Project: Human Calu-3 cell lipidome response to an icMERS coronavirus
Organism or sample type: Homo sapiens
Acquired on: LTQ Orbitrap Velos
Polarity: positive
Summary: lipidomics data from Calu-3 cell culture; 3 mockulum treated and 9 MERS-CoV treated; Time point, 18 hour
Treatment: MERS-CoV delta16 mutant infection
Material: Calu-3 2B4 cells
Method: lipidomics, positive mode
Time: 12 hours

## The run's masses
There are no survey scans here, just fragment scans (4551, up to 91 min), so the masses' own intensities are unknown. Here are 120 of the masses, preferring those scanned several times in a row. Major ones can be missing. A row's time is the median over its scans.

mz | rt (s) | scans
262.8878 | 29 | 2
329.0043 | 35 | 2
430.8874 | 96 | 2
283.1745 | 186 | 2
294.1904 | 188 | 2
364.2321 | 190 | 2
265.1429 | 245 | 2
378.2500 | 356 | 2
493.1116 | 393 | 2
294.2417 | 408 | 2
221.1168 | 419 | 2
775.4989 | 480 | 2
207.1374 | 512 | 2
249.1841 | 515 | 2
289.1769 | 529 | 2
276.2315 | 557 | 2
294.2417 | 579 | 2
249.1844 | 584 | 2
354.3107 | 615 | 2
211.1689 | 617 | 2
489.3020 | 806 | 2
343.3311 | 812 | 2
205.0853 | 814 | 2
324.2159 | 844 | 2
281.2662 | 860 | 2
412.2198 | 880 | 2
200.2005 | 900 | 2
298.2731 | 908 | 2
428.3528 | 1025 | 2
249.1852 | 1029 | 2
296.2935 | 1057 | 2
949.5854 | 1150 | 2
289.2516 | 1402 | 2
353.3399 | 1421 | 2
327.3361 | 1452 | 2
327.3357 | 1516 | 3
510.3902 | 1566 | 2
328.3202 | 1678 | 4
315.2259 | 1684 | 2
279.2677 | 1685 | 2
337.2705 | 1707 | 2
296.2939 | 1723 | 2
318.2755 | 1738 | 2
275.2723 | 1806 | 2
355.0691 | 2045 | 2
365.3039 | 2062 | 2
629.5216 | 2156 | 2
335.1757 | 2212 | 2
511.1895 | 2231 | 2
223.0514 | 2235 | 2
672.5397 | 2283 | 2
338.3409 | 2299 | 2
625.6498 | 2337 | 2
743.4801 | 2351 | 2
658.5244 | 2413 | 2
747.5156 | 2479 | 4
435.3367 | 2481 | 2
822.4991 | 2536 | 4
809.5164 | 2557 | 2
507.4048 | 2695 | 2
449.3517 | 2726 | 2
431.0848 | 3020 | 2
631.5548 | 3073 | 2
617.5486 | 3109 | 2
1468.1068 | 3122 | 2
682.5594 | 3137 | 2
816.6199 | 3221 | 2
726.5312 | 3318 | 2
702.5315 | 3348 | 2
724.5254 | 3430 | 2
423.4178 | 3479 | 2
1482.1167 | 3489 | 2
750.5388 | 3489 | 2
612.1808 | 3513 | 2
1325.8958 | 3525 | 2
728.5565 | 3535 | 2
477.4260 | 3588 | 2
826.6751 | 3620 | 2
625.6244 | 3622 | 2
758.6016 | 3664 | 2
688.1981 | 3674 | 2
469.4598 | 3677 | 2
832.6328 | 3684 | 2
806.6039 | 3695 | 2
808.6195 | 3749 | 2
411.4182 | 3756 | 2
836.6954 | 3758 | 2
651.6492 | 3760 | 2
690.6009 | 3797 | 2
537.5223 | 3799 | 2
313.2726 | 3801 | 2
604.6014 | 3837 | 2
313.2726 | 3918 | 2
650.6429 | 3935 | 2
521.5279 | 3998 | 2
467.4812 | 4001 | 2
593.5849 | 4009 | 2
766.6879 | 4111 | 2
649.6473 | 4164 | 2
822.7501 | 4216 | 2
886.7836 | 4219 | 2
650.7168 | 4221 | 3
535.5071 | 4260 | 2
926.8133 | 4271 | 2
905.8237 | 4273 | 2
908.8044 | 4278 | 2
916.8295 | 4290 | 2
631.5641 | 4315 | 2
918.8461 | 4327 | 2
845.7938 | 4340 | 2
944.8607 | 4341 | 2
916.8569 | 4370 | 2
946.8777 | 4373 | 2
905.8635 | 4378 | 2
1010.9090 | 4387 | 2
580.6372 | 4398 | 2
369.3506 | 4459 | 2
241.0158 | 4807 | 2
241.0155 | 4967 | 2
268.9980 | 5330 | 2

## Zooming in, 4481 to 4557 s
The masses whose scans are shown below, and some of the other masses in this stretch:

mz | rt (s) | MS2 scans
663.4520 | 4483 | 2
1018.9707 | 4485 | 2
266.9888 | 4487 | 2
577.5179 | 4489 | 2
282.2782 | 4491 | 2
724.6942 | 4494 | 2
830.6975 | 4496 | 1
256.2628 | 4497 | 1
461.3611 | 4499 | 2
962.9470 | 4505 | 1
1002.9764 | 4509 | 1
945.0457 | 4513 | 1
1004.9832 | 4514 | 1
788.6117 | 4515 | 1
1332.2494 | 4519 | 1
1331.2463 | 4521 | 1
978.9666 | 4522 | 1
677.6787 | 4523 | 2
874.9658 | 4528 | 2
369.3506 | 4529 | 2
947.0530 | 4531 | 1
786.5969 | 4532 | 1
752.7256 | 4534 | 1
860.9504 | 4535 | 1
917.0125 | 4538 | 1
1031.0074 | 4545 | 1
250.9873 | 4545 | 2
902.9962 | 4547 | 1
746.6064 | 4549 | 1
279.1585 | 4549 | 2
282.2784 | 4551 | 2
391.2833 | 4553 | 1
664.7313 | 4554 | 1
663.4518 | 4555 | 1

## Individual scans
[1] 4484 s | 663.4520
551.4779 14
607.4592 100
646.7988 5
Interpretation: Composition C42H64O4P+; not identified further. A better scan would help confirm this.

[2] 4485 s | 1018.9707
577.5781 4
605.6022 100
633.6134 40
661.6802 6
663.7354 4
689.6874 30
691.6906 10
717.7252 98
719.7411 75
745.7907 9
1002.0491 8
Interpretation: Best ion formula, uncertain: C65H128NO6+. A better scan would help confirm this.

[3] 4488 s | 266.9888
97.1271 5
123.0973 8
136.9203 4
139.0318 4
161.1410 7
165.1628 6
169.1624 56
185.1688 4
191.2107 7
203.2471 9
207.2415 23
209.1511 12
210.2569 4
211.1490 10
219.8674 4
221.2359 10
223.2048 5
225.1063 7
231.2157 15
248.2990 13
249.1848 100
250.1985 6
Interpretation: Reads as inorganic or metal-containing ion. A better scan would help confirm this.

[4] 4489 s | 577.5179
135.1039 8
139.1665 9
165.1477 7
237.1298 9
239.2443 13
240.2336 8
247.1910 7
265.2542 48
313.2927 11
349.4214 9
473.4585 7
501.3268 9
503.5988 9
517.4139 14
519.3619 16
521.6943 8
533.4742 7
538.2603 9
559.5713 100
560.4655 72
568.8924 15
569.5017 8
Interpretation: Best ion formula, uncertain: C37H69O4+. A better scan would help confirm this.

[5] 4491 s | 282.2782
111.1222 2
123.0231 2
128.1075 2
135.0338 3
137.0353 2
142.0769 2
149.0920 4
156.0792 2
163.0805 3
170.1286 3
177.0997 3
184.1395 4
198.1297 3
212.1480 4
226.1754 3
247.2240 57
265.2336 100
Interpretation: Composition C18H36NO+; not identified further. A better scan would help confirm this. Some main peaks are unassigned, so the spectrum may be mixed.

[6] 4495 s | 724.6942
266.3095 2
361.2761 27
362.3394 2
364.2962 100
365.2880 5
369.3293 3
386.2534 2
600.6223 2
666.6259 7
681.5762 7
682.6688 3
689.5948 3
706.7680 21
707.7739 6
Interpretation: Best ion formula, uncertain: C49H90NO2+. A better scan would help confirm this. Some main peaks are unassigned, so the spectrum may be mixed.

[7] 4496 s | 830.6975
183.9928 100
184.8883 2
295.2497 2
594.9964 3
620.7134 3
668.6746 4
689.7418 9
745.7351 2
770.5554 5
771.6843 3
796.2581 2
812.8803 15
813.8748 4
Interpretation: Best ion formula, uncertain: C48H97NO7P+. A better scan would help confirm this.

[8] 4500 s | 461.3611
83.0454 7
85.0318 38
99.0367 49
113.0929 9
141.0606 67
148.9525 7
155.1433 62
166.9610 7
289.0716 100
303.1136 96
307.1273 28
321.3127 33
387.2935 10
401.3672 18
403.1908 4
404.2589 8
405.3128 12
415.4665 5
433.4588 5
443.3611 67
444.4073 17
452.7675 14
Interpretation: Best ion formula, uncertain: C29H49O4+. A better scan would help confirm this. Some main peaks are unassigned, so the spectrum may be mixed.

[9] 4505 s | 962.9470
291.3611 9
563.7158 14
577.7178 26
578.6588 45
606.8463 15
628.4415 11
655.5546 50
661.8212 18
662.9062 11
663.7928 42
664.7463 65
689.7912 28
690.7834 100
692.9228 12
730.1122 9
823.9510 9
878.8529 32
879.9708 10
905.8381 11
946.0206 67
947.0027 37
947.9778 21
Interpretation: Best ion formula, uncertain: C62H124NO5+. A better scan would help confirm this.

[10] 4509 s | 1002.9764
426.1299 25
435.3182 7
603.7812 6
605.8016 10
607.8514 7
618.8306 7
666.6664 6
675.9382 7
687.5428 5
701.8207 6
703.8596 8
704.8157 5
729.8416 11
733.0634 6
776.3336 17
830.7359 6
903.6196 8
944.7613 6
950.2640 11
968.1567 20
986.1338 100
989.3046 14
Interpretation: Best ion formula, uncertain: C65H128NO5+. A better scan would help confirm this.

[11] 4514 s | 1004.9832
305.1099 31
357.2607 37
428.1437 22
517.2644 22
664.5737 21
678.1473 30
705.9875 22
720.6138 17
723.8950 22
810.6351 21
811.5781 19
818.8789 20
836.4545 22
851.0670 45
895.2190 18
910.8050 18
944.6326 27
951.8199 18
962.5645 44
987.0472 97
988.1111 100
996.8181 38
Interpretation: Best ion formula, uncertain: C65H128NO5+. The selected precursor is its M+2 isotope peak.

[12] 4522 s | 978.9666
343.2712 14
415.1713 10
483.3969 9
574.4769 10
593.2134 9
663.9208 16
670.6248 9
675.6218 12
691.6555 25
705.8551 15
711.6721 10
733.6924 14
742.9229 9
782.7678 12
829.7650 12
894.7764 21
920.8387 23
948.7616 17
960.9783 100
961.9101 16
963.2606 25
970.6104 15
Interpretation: Best ion formula, uncertain: C63H126NO5+. The selected precursor is its M+2 isotope peak.

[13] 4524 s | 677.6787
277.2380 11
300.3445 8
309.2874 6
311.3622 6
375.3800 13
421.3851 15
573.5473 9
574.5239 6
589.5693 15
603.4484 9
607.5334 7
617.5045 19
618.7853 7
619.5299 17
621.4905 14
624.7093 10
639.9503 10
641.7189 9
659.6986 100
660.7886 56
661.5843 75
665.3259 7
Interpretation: Best ion formula, uncertain: C45H89O3+. A better scan would help confirm this.

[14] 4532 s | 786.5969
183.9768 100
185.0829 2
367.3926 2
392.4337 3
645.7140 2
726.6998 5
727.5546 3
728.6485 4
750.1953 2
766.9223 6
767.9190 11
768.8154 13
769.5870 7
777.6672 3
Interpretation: Best ion formula, uncertain: C44H85NO8P+.

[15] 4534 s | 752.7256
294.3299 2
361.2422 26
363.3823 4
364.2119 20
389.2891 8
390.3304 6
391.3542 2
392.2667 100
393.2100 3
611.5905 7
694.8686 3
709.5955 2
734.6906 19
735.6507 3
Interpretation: Best ion formula, uncertain: C51H94NO2+. Some main peaks are unassigned, so the spectrum may be mixed.

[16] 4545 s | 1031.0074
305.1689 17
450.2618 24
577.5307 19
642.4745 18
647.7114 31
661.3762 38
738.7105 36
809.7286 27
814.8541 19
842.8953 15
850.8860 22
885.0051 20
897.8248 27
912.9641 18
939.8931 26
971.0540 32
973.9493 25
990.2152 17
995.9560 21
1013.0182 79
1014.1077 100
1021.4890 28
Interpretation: Best ion formula, uncertain: C67H132NO5+. A better scan would help confirm this.

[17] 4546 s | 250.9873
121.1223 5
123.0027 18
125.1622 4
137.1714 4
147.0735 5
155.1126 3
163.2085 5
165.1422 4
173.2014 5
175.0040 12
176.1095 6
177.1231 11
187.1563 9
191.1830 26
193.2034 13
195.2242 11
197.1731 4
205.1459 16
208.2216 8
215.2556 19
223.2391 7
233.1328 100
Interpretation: Reads as inorganic or metal-containing ion. A better scan would help confirm this.

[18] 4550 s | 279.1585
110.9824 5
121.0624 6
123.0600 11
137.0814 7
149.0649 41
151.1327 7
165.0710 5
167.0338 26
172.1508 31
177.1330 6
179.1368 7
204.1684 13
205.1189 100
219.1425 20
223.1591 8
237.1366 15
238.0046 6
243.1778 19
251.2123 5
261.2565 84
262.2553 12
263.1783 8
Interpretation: Assigned product ions: 167.0338 C8H7O4+, 137.0814 C5H13O4+. Best ion formula, uncertain: C16H23O4+. Some main peaks are unassigned, so the spectrum may be mixed.

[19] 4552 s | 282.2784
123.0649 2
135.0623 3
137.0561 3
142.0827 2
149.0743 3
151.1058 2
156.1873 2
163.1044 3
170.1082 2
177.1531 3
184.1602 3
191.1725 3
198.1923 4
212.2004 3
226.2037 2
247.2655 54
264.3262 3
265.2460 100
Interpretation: Best ion formula, uncertain: C18H36NO+. Some main peaks are unassigned, so the spectrum may be mixed.

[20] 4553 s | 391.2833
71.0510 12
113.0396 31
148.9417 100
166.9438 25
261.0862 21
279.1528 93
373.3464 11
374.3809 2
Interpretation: Best ion formula, uncertain: C24H39O4+. A better scan would help confirm this. Some main peaks are unassigned, so the spectrum may be mixed.

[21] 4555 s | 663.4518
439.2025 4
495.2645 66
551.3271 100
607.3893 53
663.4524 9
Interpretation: Mass differences fit C4H8 to 607.3893. Fragment formulas: 607.3893 C38H56O4P+, 551.3271 C34H48O4P+, 495.2645 C30H40O4P+. Tentatively Tris(2,4-di-tert-butylphenyl)phosphate, CC(C)(C)c1ccc(OP(=O)(Oc2ccc(C(C)(C)C)cc2C(C)(C)C)Oc2ccc(C(C)(C)C)cc2C(C)(C)C)c(C(C)(C)C)c1 (C42H63O4P, [M+H]+). Class: Organic phosphoric acids and derivatives.
Structure candidates for C42H63O4P [M+H]+, most likely first: Tris(2,4-di-tert-butylphenyl)phosphate, CC(C)(C)c1ccc(OP(=O)(Oc2ccc(C(C)(C)C)cc2C(C)(C)C)Oc2ccc(C(C)(C)C)cc2C(C)(C)C)c(C(C)(C)C)c1: 0.54; tris(3,5-ditert-butylphenyl) phosphate, CC(C)(C)c1cc(OP(=O)(Oc2cc(C(C)(C)C)cc(C(C)(C)C)c2)Oc2cc(C(C)(C)C)cc(C(C)(C)C)c2)cc(C(C)(C)C)c1: 0.04; other: 0.42

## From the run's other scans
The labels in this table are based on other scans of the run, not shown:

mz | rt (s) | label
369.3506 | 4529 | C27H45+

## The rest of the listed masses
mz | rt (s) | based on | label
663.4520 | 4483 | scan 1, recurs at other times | probably C42H64O4P+ (perhaps background, or a peak's tail)
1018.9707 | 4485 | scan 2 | tentatively C65H128NO6+
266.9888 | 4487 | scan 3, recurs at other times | probably an inorganic or metal-containing ion (perhaps background, or a peak's tail)
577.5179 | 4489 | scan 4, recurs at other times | tentatively C37H69O4+ (perhaps background, or a peak's tail)
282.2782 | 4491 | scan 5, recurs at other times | probably C18H36NO+ (the spectrum may be mixed) (perhaps background, or a peak's tail)
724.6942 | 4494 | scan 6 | tentatively C49H90NO2+ (the spectrum may be mixed)
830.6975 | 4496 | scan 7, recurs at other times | tentatively C48H97NO7P+ (perhaps background, or a peak's tail)
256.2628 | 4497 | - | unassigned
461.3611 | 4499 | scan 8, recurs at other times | tentatively C29H49O4+ (the spectrum may be mixed) (perhaps background, or a peak's tail)
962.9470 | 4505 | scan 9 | tentatively C62H124NO5+
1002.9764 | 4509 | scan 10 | tentatively C65H128NO5+
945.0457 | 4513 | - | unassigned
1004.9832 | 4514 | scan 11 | perhaps an isotope peak of C65H128NO5+
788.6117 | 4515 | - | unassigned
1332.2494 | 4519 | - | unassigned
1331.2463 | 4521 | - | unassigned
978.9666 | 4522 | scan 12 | perhaps an isotope peak of C63H126NO5+
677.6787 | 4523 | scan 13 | tentatively C45H89O3+
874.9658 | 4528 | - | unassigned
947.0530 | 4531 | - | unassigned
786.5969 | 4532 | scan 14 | tentatively C44H85NO8P+
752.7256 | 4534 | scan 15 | tentatively C51H94NO2+ (the spectrum may be mixed)
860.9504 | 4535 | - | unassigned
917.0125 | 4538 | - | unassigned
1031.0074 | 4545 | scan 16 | tentatively C67H132NO5+
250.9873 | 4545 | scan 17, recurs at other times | probably an inorganic or metal-containing ion (perhaps background, or a peak's tail)
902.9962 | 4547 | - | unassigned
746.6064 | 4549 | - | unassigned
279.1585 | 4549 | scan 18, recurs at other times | tentatively C16H23O4+ (the spectrum may be mixed) (perhaps background, or a peak's tail)
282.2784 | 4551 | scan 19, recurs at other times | tentatively C18H36NO+ (the spectrum may be mixed) (perhaps background, or a peak's tail)
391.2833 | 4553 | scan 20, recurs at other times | tentatively C24H39O4+ (the spectrum may be mixed) (perhaps background, or a peak's tail)
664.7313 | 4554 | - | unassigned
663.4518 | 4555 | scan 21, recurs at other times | tentatively Tris(2,4-di-tert-butylphenyl)phosphate, C42H63O4P [M+H]+, usually a lab contaminant (perhaps background, or a peak's tail)